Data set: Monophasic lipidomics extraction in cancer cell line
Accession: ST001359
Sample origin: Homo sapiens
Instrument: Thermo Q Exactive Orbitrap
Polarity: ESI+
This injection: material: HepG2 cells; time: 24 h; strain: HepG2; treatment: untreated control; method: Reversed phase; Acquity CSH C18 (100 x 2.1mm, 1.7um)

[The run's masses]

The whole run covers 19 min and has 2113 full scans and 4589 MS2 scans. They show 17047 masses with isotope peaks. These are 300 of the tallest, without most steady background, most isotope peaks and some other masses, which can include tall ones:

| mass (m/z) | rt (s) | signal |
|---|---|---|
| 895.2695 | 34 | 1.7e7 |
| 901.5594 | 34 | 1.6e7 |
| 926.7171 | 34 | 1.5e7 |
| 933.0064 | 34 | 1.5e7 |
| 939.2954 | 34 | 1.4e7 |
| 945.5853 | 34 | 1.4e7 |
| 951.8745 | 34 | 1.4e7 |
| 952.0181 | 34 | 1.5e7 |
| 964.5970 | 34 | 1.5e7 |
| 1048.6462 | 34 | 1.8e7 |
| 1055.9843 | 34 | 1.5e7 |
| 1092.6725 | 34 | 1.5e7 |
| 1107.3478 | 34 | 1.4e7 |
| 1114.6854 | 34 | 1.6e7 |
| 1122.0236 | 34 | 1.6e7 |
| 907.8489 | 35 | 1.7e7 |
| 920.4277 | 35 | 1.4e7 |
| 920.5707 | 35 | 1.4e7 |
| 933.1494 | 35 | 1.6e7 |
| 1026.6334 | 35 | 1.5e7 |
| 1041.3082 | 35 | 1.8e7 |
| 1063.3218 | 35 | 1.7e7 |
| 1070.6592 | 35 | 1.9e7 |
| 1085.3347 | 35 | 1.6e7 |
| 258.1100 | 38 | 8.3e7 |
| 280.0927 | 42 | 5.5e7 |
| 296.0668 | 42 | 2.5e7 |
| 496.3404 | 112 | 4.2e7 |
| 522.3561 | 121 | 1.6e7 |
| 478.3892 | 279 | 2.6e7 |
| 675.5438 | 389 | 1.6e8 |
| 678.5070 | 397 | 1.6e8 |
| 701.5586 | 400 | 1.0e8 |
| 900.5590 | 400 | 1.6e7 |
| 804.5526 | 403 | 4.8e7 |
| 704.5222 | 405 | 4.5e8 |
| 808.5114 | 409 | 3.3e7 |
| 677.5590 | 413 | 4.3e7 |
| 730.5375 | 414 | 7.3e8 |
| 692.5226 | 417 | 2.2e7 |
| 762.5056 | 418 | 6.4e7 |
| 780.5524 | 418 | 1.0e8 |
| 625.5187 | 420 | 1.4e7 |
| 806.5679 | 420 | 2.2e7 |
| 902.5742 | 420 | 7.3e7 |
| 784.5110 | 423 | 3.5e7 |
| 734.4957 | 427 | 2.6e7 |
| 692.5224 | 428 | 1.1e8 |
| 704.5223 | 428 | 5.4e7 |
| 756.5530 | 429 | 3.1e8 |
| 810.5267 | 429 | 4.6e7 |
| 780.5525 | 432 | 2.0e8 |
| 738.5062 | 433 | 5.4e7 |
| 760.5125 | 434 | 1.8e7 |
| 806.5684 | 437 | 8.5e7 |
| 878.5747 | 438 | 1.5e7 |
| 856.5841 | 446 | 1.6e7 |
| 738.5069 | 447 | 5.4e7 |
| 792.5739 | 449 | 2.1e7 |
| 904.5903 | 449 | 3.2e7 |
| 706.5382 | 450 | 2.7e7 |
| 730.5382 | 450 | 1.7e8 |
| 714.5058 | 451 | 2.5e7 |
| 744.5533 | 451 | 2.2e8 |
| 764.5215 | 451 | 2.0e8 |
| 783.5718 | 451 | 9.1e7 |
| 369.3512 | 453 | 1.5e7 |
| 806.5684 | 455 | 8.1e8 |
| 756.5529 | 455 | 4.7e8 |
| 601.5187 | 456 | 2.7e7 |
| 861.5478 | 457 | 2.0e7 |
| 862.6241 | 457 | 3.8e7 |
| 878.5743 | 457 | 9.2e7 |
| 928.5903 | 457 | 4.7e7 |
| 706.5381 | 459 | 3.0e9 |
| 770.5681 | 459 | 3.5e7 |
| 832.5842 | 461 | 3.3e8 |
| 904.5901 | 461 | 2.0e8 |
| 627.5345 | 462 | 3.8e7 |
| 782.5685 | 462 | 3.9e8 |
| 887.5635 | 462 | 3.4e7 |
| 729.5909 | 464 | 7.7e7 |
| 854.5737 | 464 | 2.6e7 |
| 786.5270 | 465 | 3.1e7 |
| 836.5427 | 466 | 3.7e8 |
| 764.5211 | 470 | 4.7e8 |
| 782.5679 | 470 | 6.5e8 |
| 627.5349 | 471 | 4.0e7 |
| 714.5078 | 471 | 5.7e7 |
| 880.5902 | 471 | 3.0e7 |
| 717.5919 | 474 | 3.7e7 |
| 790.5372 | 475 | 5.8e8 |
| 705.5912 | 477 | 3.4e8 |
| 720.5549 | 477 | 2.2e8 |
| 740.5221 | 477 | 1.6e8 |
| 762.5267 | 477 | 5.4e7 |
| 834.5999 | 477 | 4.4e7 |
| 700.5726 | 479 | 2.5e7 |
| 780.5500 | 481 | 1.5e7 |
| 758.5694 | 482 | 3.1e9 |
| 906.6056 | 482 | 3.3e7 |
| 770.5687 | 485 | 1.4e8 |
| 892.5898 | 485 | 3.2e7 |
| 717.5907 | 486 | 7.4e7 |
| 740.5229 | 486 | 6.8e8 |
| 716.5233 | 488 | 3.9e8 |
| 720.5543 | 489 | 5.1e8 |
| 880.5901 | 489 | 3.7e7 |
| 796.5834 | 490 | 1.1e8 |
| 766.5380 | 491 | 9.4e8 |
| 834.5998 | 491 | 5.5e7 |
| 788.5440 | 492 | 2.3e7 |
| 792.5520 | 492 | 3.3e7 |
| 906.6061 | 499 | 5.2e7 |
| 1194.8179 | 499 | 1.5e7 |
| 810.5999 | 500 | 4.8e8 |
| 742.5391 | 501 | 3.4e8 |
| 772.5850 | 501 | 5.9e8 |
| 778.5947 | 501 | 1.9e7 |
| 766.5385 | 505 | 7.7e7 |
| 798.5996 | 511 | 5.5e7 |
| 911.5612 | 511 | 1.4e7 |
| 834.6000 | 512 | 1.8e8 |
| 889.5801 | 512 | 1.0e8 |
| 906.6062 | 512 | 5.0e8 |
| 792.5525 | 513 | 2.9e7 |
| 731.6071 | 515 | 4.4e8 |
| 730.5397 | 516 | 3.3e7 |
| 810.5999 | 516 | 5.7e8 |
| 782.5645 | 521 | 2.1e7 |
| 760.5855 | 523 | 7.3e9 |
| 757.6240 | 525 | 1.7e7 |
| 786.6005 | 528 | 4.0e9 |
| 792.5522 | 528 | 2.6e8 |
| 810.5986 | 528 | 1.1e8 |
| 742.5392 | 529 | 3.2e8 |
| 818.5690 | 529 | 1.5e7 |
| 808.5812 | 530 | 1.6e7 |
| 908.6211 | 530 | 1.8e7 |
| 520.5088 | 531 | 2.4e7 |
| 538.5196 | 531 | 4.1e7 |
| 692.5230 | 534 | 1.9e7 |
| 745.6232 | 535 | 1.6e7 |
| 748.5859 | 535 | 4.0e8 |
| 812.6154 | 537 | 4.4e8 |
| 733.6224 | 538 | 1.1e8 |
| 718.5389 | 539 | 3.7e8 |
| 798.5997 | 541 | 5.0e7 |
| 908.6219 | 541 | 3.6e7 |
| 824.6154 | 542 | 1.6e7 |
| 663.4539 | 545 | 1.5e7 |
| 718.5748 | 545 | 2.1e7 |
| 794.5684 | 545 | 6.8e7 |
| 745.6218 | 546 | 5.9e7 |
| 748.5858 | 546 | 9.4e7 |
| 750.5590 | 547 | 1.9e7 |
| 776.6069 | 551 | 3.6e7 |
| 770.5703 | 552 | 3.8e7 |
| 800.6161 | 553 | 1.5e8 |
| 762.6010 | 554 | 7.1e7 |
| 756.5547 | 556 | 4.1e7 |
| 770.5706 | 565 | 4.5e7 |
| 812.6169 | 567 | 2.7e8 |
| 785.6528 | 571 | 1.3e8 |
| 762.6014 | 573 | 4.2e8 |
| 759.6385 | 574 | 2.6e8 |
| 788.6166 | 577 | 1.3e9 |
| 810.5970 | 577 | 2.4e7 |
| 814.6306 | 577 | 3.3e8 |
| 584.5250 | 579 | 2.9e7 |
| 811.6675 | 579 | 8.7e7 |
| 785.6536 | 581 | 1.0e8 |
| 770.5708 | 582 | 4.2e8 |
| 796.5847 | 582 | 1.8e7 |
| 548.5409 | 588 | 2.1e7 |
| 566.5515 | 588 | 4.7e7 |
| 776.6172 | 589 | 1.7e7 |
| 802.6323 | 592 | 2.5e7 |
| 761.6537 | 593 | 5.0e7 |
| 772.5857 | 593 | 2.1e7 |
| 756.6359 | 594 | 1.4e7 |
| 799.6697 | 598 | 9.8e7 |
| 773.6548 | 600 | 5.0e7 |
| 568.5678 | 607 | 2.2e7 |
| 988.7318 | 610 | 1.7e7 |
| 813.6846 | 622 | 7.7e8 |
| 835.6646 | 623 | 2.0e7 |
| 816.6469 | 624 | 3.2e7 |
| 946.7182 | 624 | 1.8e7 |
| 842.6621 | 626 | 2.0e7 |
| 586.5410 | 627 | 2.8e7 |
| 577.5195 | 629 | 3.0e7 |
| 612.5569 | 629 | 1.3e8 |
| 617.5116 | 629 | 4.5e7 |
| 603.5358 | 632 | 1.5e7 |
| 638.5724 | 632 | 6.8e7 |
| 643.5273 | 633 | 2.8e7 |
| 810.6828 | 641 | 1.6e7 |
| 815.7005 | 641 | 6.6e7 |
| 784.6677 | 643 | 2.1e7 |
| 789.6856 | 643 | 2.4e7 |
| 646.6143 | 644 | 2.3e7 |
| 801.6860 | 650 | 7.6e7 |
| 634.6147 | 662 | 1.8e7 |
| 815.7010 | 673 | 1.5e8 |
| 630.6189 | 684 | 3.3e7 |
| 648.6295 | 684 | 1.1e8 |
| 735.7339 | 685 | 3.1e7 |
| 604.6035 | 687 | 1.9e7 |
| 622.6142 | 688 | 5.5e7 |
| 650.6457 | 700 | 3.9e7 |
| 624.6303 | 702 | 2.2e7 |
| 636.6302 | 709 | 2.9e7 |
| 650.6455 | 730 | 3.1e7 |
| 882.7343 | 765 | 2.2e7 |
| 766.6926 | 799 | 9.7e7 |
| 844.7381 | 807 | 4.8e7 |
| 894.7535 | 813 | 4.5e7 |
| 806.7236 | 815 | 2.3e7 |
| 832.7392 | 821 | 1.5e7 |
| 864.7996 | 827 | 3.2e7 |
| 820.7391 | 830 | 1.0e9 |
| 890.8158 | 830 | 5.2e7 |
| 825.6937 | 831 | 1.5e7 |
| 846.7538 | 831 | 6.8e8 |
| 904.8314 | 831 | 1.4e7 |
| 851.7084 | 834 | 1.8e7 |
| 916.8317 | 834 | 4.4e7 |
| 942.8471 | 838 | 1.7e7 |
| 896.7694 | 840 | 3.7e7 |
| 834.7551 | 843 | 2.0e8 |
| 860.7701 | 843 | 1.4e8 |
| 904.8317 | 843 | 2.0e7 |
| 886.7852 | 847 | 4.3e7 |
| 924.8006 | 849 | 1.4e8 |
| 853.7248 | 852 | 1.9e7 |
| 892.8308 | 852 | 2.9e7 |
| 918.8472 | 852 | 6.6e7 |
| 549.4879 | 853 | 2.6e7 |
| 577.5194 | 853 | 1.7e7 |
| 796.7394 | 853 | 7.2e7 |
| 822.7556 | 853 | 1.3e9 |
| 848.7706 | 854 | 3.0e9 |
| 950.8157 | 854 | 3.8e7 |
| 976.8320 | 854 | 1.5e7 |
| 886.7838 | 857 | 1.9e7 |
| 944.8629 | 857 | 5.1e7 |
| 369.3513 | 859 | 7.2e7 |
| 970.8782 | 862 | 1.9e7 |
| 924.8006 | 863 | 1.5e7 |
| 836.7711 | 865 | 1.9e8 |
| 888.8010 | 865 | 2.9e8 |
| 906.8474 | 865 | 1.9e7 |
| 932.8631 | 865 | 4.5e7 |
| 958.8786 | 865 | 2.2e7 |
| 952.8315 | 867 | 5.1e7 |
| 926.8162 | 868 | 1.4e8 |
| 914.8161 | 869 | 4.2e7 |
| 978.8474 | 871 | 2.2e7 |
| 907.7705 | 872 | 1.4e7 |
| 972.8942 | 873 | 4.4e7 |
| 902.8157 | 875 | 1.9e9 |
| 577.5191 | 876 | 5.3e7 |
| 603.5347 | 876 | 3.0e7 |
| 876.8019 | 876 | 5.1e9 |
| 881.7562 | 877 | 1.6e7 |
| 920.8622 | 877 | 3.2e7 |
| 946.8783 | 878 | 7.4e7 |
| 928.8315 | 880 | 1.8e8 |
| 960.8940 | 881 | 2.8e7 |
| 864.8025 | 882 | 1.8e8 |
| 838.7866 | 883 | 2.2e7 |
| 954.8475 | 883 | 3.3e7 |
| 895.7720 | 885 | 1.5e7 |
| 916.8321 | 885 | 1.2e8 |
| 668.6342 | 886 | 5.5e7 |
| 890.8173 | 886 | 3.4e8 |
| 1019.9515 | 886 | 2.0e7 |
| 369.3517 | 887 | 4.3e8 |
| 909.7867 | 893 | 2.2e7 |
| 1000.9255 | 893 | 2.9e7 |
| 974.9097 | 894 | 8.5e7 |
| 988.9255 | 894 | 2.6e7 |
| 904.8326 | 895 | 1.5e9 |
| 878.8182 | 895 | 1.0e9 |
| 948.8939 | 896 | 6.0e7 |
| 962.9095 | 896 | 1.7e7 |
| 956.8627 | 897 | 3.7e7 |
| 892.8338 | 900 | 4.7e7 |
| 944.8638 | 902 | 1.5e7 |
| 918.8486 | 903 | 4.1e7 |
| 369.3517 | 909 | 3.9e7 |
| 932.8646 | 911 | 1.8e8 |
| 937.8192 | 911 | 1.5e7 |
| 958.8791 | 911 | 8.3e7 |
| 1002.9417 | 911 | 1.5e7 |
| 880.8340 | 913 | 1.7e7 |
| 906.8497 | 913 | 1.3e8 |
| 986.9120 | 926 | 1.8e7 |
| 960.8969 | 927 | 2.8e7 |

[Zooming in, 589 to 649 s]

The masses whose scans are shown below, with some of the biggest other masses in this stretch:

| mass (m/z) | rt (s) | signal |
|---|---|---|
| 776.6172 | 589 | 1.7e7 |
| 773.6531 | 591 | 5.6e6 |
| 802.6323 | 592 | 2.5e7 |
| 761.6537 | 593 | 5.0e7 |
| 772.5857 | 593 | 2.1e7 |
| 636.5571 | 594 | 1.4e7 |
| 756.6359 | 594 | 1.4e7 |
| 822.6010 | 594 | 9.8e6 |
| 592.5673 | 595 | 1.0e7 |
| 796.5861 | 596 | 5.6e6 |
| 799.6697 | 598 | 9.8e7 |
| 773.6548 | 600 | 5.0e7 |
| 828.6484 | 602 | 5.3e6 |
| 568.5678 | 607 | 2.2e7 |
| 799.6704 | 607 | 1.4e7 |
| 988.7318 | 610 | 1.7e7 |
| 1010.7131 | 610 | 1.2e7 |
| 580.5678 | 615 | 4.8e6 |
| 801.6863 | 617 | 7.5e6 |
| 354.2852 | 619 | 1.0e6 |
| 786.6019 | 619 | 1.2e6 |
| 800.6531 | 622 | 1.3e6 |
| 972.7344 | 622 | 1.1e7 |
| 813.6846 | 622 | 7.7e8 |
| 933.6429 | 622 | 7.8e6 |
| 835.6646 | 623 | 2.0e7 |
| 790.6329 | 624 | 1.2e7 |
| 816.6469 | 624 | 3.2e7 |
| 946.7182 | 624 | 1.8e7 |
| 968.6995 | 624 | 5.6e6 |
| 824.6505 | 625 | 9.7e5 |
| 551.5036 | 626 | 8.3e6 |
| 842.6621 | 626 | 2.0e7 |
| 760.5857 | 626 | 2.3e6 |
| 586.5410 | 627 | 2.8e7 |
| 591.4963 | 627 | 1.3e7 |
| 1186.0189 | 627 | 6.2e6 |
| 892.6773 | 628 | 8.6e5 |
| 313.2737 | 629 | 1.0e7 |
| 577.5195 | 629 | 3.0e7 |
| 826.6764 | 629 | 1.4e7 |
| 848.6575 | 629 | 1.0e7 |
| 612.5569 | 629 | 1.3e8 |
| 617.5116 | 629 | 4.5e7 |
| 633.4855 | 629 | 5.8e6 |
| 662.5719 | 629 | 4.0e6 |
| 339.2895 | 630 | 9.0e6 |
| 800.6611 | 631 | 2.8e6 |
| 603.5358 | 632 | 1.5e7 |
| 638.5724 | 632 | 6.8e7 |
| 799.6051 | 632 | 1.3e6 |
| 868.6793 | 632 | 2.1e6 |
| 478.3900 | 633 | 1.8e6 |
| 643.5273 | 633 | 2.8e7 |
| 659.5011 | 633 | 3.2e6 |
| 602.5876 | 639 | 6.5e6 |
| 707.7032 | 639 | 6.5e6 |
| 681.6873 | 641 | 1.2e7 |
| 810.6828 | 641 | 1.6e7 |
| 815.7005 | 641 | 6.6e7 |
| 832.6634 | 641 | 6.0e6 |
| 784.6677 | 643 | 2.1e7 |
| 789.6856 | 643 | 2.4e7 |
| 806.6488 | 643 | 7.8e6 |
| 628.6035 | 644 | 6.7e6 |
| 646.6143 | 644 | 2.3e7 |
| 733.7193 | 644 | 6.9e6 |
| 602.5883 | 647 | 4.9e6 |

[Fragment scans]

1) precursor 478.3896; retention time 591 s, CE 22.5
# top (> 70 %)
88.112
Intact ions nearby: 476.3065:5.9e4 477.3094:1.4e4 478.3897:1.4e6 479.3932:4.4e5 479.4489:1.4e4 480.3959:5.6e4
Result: Composition C29H52NO4+; not identified further.
Assigned peaks:
88.112 = C5H14N+

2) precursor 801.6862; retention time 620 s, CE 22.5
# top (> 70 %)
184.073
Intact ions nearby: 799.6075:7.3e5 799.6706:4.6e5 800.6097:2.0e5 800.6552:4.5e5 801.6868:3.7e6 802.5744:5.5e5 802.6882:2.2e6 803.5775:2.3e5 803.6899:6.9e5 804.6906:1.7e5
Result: Ion C46H94N2O6P+, likely [M+H]+ of C46H93N2O6P; structure open. Likely class: Sphingolipids.
Assigned peaks:
184.073 = C5H15NO4P+

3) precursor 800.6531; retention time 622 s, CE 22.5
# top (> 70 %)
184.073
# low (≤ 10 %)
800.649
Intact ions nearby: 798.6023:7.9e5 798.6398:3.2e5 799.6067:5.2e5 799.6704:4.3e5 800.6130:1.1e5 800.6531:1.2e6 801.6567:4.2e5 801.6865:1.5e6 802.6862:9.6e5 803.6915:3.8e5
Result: ether phosphatidylcholine; PC O-38:2; C46H90NO7P; [M+H]+.
Assigned peaks:
184.073 = C5H15NO4P+
800.649 = C46H91NO7P+ precursor

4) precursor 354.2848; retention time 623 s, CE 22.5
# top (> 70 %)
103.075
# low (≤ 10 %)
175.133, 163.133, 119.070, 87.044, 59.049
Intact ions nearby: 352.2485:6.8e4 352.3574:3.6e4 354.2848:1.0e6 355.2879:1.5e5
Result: Ion C17H40NO6+, likely [M+NH4]+ of C17H36O6; structure open. Likely class: Organooxygen compounds.
Assigned peaks:
59.049 = C3H7O+
103.075 = C5H11O2+
119.070 = C5H11O3+
163.133 = C8H19O3+
175.133 = C9H19O3+
Structure candidates for C17H36O6 [M+NH4]+, most likely first:
CCCCOCCOCCOCOCCOCCOCCCC: 24%
something else: 76%

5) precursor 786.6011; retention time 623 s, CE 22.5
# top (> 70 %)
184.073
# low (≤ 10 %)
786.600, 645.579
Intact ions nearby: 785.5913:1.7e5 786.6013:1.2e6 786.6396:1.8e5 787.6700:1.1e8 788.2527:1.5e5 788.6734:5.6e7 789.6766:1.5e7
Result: Composition C44H85NO8P+; not identified further. Likely class: Glycerophospholipids.
Assigned peaks:
184.073 = C5H15NO4P+
645.579 = C42H77O4+
786.600 = C44H85NO8P+ precursor

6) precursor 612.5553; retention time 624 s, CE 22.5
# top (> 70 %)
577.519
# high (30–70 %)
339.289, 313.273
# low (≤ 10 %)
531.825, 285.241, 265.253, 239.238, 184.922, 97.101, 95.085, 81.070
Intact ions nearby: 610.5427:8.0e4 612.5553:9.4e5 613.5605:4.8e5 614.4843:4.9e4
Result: DG 16:0_18:1, C37H70O5, [M+NH4]+; diacylglycerol by its class-specific fragments.
Assigned peaks:
95.085 = C7H11+
313.273 = C19H37O3+
339.289 = C21H39O3+
577.519 = C37H69O4+ (H2O + NH3 lost)

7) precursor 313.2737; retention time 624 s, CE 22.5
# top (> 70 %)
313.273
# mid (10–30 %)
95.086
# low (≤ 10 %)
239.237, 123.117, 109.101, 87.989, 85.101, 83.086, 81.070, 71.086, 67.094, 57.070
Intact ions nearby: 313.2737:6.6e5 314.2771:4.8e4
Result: Comes out with scan 6, whose fragments include this mass, so it may be a piece formed before the scan. From this scan alone: Composition C19H37O3+; not identified further. Likely class: Glycerolipids. Possibly formed in the source.
Assigned peaks:
57.070 = C4H9+
71.086 = C5H11+
81.070 = C6H9+
83.086 = C6H11+
85.101 = C6H13+
95.086 = C7H11+
109.101 = C8H13+
123.117 = C9H15+
239.237 = C16H31O+ (C3H6O2 lost)
313.273 = C19H37O3+ precursor

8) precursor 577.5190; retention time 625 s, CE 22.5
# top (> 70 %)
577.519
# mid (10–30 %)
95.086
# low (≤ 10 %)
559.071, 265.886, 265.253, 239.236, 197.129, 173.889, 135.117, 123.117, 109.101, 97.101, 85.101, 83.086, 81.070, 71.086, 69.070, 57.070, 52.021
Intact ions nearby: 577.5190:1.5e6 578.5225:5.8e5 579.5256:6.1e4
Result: Elutes with scan 6, and the two masses fit one molecule, C37H70O5, as [M+NH4]+ there and [M+H-H2O]+ here. That would make the ion C37H69O4+.
Assigned peaks:
57.070 = C4H9+
69.070 = C5H9+
71.086 = C5H11+
81.070 = C6H9+
83.086 = C6H11+
85.101 = C6H13+
95.086 = C7H11+
97.101 = C7H13+
109.101 = C8H13+
123.117 = C9H15+
135.117 = C10H15+
239.236 = C16H31O+
265.253 = C18H33O+
577.519 = C37H69O4+ precursor

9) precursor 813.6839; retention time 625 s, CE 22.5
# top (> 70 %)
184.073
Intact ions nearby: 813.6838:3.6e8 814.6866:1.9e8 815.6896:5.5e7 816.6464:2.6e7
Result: Lipid SM 42:2;O2 (C47H93N2O6P, [M+H]+); chains and positions are not fixed.
Assigned peaks:
184.073 = C5H15NO4P+

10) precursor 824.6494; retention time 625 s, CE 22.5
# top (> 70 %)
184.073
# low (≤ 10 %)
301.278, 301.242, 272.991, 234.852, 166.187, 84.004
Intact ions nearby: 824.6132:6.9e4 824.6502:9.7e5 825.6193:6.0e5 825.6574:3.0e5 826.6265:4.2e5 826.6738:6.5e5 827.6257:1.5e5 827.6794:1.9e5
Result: ether phosphatidylcholine; PC O-40:4; C48H90NO7P; [M+H]+.
Assigned peaks:
184.073 = C5H15NO4P+

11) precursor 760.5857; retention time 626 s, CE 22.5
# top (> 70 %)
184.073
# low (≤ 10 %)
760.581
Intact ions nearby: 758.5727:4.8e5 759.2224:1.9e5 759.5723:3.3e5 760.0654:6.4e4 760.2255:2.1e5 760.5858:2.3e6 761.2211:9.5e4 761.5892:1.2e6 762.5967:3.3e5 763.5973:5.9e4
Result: phosphatidylcholine; PC 34:1; C42H82NO8P; [M+H]+. Only the total of carbons and double bonds is known.
Assigned peaks:
184.073 = C5H15NO4P+
760.581 = C42H83NO8P+ precursor

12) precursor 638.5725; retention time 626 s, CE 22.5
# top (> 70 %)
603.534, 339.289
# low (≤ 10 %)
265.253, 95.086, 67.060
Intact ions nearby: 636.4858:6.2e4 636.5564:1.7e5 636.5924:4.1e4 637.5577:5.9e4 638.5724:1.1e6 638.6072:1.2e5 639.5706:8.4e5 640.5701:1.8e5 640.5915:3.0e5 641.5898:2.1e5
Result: DG 18:1_18:1, C39H72O5, [M+NH4]+; diacylglycerol by its class-specific fragments.
Assigned peaks:
265.253 = C18H33O+
339.289 = C21H39O3+
603.534 = C39H71O4+ (H2O + NH3 lost)

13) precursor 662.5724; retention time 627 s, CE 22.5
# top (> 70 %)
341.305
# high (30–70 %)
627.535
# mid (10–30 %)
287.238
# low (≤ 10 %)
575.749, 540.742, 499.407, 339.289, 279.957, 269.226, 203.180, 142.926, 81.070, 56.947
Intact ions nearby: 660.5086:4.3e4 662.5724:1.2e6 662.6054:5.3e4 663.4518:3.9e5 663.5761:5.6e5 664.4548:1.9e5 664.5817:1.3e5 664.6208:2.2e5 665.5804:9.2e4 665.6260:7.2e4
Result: Ion C41H76NO5+, likely [M+NH4]+ of C41H72O5; structure open. Likely class: Glycerolipids.
Assigned peaks:
81.070 = C6H9+
203.180 = C15H23+
269.226 = C20H29+
287.238 = C20H31O+
339.289 = C21H39O3+
341.305 = C21H41O3+
627.535 = C41H71O4+ (H2O + NH3 lost)

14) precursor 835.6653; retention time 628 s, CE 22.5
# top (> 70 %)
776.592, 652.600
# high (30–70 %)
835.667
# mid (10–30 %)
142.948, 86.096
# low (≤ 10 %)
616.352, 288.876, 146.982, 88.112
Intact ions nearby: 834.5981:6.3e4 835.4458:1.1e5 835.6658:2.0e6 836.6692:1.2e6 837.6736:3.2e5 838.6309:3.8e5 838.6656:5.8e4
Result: Elutes with scan 9, and the two masses fit one molecule, C47H93N2O6P, as [M+H]+ there and [M+Na]+ here. Lipid SM 42:2;O2 (C47H93N2O6P, [M+Na]+); chains and positions are not fixed.
Assigned peaks:
86.096 = C5H12N+
88.112 = C5H14N+
146.982 = C2H5NaO4P+
776.592 = C44H84NNaO6P+ (C3H9N lost)
835.667 = C47H93N2NaO6P+ precursor

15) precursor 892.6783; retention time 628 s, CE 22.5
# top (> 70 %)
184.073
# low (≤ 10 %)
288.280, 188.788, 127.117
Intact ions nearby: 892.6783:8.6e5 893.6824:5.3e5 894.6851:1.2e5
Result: Ion C52H95NO8P+, likely [M+H]+ of C52H94NO8P; structure open. Likely class: Glycerophospholipids.
Assigned peaks:
184.073 = C5H15NO4P+

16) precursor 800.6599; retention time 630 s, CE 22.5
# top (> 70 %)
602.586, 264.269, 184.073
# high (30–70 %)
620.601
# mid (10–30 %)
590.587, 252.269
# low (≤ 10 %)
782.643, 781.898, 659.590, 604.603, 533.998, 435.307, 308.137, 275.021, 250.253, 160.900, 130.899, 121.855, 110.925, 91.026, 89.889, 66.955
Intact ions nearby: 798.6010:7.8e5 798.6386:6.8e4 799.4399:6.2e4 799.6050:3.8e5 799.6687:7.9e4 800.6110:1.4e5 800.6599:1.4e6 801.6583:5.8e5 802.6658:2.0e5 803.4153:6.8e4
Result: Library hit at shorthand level: HexCer 40:1;O3 | C46H89NO9 | [M+H]+. Compound class: hexosylceramide.
Assigned peaks:
252.269 = C17H34N+
264.269 = C18H34N+
590.587 = C39H76NO2+
602.586 = C40H76NO2+

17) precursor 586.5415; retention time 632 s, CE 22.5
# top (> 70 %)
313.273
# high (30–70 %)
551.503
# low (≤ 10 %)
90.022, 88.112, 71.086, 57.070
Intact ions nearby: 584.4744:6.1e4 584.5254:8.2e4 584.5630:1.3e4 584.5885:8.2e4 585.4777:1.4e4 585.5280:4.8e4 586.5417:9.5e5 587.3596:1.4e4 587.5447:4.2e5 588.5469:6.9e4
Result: Fragments are those of a diacylglycerol. Mass fits DG 16:0_16:0, C35H68O5, as [M+NH4]+.
Assigned peaks:
57.070 = C4H9+
88.112 = C5H14N+
313.273 = C19H37O3+
551.503 = C35H67O4+ (H2O + NH3 lost)

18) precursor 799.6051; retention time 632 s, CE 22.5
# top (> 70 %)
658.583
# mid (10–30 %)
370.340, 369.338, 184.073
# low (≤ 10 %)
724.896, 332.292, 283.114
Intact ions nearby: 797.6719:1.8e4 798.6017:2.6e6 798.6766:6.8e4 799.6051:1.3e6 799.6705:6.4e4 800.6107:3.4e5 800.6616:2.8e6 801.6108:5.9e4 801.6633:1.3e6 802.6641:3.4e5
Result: Composition C45H85NO8P+; not identified further. Likely class: Glycerophospholipids. What was isolated is the M+1 isotope of that ion.

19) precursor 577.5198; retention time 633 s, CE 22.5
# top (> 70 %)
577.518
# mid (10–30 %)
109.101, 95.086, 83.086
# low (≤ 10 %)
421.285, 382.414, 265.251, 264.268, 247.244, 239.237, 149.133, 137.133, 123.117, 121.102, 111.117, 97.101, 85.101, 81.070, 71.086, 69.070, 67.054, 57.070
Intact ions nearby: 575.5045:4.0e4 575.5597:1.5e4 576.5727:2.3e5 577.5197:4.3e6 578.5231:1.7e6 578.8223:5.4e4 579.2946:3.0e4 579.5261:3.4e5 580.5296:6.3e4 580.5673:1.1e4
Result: Appears at about the same time as scan 6, and the two masses fit one molecule, C37H70O5, as [M+NH4]+ there and [M+H-H2O]+ here. That would make the ion C37H69O4+.
Assigned peaks:
57.070 = C4H9+
67.054 = C5H7+
69.070 = C5H9+
71.086 = C5H11+
81.070 = C6H9+
83.086 = C6H11+
85.101 = C6H13+
95.086 = C7H11+
97.101 = C7H13+
109.101 = C8H13+
111.117 = C8H15+
121.102 = C9H13+
123.117 = C9H15+
137.133 = C10H17+
149.133 = C11H17+
239.237 = C16H31O+
265.251 = C18H33O+
577.518 = C37H69O4+ precursor

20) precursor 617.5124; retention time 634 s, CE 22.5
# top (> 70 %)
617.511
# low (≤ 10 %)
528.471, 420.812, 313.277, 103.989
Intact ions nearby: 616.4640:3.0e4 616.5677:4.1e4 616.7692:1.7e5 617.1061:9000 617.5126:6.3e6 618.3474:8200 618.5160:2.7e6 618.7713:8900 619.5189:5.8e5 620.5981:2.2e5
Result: Appears at about the same time as scan 6, and the two masses fit one molecule, C37H70O5, as [M+NH4]+ there and [M+Na]+ here. So this ion is probably C37H70NaO5+.

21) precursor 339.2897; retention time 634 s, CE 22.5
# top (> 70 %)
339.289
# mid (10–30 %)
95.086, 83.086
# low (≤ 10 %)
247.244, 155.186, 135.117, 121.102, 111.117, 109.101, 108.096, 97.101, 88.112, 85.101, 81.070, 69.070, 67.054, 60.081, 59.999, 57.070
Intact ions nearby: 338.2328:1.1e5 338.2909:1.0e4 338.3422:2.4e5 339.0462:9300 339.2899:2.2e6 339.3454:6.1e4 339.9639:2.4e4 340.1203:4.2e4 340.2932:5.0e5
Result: Comes out with scan 6, which has this ion among its fragments, so it may be a piece broken off in the ion source. Without that clue: Composition C21H39O3+; not identified further. Likely class: Glycerolipids. Possibly formed in the source.
Assigned peaks:
57.070 = C4H9+
67.054 = C5H7+
69.070 = C5H9+
81.070 = C6H9+
83.086 = C6H11+
85.101 = C6H13+
95.086 = C7H11+
97.101 = C7H13+
109.101 = C8H13+
111.117 = C8H15+
121.102 = C9H13+
135.117 = C10H15+
339.289 = C21H39O3+ precursor

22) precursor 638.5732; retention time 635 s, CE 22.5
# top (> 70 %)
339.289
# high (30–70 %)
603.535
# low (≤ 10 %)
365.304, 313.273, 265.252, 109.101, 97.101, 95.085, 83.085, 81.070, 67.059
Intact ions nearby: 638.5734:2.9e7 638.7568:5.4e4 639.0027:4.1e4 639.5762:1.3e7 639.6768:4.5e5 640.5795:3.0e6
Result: Fragments are those of a diacylglycerol. Mass fits DG 18:1_18:1, C39H72O5, as [M+NH4]+.
Assigned peaks:
265.252 = C18H33O+
339.289 = C21H39O3+
603.535 = C39H71O4+ (H2O + NH3 lost)

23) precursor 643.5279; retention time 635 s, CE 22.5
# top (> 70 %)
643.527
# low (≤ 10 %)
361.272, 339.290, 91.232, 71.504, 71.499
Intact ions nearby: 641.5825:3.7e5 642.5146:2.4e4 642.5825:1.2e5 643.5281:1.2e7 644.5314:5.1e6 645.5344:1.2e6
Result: Appears at about the same time as scan 12, and the two masses fit one molecule, C39H72O5, as [M+NH4]+ there and [M+Na]+ here. The ion is then C39H72NaO5+.

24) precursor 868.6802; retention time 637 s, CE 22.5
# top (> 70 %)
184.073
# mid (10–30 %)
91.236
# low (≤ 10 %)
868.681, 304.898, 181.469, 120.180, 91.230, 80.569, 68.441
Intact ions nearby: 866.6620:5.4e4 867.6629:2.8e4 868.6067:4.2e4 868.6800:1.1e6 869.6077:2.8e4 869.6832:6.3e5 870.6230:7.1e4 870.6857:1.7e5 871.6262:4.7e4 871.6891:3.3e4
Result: Ion C50H95NO8P+, likely [M+H]+ of C50H94NO8P; structure open. Likely class: Glycerophospholipids. This scan alone may not settle the call.
Assigned peaks:
184.073 = C5H15NO4P+
868.681 = C50H95NO8P+ precursor

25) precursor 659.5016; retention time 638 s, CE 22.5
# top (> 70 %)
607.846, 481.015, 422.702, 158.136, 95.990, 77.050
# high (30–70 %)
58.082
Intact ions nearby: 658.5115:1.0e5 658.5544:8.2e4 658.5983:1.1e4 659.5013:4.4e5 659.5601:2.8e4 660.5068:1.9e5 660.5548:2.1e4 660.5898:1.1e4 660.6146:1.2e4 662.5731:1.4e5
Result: Comes out with scan 12, and together they fit one molecule, C39H72O5, as [M+NH4]+ there and [M+K]+ here. That would make the ion C39H72KO5+.

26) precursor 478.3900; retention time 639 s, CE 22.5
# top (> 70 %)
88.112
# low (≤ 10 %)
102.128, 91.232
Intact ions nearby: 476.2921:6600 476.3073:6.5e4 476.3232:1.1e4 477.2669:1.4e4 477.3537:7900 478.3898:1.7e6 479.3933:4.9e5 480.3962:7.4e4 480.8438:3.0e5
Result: Composition C29H52NO4+; not identified further.
Assigned peaks:
88.112 = C5H14N+

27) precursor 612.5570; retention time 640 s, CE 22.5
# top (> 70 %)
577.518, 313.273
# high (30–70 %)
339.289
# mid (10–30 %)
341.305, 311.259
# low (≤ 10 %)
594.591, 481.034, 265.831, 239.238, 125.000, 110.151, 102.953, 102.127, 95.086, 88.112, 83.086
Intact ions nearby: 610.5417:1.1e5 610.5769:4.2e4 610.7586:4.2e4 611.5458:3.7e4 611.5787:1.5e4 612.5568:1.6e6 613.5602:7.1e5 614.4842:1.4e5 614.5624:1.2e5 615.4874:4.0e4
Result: Level 3: DG 16:0_18:1 | C37H70O5 | [M+NH4]+.
Assigned peaks:
88.112 = C5H14N+
95.086 = C7H11+
239.238 = C16H31O+
311.259 = C19H35O3+
313.273 = C19H37O3+
339.289 = C21H39O3+
341.305 = C21H41O3+
577.518 = C37H69O4+ (H2O + NH3 lost)

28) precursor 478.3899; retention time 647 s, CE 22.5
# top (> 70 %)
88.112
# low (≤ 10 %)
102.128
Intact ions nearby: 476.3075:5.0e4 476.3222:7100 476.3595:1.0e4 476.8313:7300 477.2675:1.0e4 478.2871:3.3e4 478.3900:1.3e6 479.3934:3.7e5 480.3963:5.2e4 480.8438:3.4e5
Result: Composition C29H52NO4+; not identified further.
Assigned peaks:
88.112 = C5H14N+

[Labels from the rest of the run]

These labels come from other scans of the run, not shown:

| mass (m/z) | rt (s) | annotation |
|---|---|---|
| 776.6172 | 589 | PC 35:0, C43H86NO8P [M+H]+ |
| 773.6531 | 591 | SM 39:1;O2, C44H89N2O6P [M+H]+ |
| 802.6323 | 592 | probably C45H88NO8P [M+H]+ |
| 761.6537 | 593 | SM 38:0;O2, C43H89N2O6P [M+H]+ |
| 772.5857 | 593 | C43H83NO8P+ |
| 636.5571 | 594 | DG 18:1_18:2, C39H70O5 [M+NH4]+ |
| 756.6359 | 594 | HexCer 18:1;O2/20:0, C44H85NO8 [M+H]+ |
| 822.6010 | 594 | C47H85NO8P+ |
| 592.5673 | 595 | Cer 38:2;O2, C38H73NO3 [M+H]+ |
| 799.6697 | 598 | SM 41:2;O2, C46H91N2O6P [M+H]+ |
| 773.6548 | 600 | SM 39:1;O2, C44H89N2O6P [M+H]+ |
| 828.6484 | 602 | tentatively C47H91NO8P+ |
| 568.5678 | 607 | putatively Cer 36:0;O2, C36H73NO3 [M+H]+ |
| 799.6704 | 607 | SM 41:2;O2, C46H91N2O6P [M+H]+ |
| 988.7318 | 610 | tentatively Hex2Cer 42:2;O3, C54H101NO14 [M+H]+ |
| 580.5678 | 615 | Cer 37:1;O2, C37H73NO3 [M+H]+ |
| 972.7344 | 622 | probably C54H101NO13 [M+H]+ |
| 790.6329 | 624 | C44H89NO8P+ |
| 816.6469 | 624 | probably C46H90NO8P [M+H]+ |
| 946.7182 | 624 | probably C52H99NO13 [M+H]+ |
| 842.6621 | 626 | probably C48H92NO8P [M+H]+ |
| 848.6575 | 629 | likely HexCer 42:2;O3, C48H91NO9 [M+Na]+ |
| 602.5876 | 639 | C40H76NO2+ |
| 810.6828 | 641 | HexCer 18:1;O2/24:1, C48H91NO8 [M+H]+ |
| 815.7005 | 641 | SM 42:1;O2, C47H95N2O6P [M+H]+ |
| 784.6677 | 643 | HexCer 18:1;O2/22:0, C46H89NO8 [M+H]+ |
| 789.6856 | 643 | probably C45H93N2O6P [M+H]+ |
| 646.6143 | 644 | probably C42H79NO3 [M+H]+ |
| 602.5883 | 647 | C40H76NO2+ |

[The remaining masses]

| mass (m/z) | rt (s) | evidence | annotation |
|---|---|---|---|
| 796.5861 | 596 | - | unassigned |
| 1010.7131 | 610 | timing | probably [M+Na]+ of the molecule that gives 988.7318 (tentatively Hex2Cer 42:2;O3) |
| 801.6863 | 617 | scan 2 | probably C46H93N2O6P [M+H]+ |
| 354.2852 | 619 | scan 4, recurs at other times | probably C17H36O6 [M+NH4]+ (perhaps background, or a peak's tail) |
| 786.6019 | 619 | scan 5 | C44H85NO8P+ |
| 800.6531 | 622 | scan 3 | PC O-38:2, C46H90NO7P [M+H]+ |
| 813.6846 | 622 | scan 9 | SM 42:2;O2, C47H93N2O6P [M+H]+ |
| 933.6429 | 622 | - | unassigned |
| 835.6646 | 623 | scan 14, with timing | probably [M+Na]+ of the molecule that gives 813.6846 (SM 42:2;O2) |
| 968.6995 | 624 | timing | probably [M+Na]+ of the molecule that gives 946.7182 (C52H99NO13) |
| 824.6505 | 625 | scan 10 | PC O-40:4, C48H90NO7P [M+H]+ |
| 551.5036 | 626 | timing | probably [M+H-H2O]+ of the molecule that gives 586.5410 (DG 16:0_16:0) |
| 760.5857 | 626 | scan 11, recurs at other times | PC 34:1, C42H82NO8P [M+H]+ (perhaps background, or a peak's tail) |
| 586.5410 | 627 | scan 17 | DG 16:0_16:0, C35H68O5 [M+NH4]+ |
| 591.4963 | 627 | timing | probably [M+Na]+ of the molecule that gives 586.5410 (DG 16:0_16:0) |
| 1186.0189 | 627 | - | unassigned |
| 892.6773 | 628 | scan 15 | probably C52H94NO8P [M+H]+ |
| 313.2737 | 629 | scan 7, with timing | C19H37O3+, probably an in-source fragment of the molecule that gives 612.5569 (DG 16:0_18:1) |
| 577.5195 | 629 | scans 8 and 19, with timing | probably [M+H-H2O]+ of the molecule that gives 612.5569 (DG 16:0_18:1) |
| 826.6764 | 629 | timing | probably [M+H]+ of the molecule that gives 848.6575 (likely HexCer 42:2;O3) |
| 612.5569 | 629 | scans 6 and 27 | DG 16:0_18:1, C37H70O5 [M+NH4]+ |
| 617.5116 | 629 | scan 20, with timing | probably [M+Na]+ of the molecule that gives 612.5569 (DG 16:0_18:1) |
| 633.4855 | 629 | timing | probably [M+K]+ of the molecule that gives 612.5569 (DG 16:0_18:1) |
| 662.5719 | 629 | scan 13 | probably C41H72O5 [M+NH4]+ |
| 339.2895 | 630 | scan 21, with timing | C21H39O3+, probably an in-source fragment of the molecule that gives 612.5569 (DG 16:0_18:1) |
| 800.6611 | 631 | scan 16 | putatively HexCer 40:1;O3, C46H89NO9 [M+H]+ |
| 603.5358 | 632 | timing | probably [M+H-H2O]+ of the molecule that gives 638.5724 (DG 18:1_18:1) |
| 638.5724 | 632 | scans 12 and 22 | DG 18:1_18:1, C39H72O5 [M+NH4]+ |
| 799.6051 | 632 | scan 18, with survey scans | probably an isotope peak of 798.6015 |
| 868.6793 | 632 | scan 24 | probably C50H94NO8P [M+H]+ |
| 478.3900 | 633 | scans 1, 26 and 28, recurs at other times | C29H52NO4+ (perhaps background, or a peak's tail) |
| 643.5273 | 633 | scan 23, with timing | probably [M+Na]+ of the molecule that gives 638.5724 (DG 18:1_18:1) |
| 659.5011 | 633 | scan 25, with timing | probably [M+K]+ of the molecule that gives 638.5724 (DG 18:1_18:1) |
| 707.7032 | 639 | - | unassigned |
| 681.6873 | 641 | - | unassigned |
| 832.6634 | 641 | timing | probably [M+Na]+ of the molecule that gives 810.6828 (HexCer 18:1;O2/24:1) |
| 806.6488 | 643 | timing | probably [M+Na]+ of the molecule that gives 784.6677 (HexCer 18:1;O2/22:0) |
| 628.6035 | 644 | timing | probably [M+H-H2O]+ of the molecule that gives 646.6143 (C42H79NO3) |
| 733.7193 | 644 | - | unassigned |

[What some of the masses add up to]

- At 610 s, 2 masses probably come from one molecule, tentatively Hex2Cer 42:2;O3 (C54H101NO14): 988.7318 [M+H]+ and 1010.7131 [M+Na]+.
- At 622 s, 2 masses probably come from one molecule, SM 42:2;O2 (C47H93N2O6P): 813.6846 [M+H]+ and 835.6646 [M+Na]+.
- At 624 s, 2 masses probably come from one molecule, C52H99NO13: 946.7182 [M+H]+ and 968.6995 [M+Na]+.
- At 627 s, 3 masses probably come from one molecule, DG 16:0_16:0 (C35H68O5): 586.5410 [M+NH4]+, 591.4963 [M+Na]+ and 551.5036 [M+H-H2O]+.
- At 629 s, 2 masses probably come from one molecule, likely HexCer 42:2;O3 (C48H91NO9): 848.6575 [M+Na]+ and 826.6764 [M+H]+.
- At 629 s, 6 masses probably come from one molecule, DG 16:0_18:1 (C37H70O5): 612.5569 [M+NH4]+, 617.5116 [M+Na]+, 633.4855 [M+K]+, 577.5195 [M+H-H2O]+, 313.2737 fragment and 339.2895 fragment.
- At 632 s, 4 masses probably come from one molecule, DG 18:1_18:1 (C39H72O5): 638.5724 [M+NH4]+, 643.5273 [M+Na]+, 659.5011 [M+K]+ and 603.5358 [M+H-H2O]+.
- At 641 s, 2 masses probably come from one molecule, HexCer 18:1;O2/24:1 (C48H91NO8): 810.6828 [M+H]+ and 832.6634 [M+Na]+.
- At 643 s, 2 masses probably come from one molecule, HexCer 18:1;O2/22:0 (C46H89NO8): 784.6677 [M+H]+ and 806.6488 [M+Na]+.
- At 644 s, 2 masses probably come from one molecule, C42H79NO3: 646.6143 [M+H]+ and 628.6035 [M+H-H2O]+.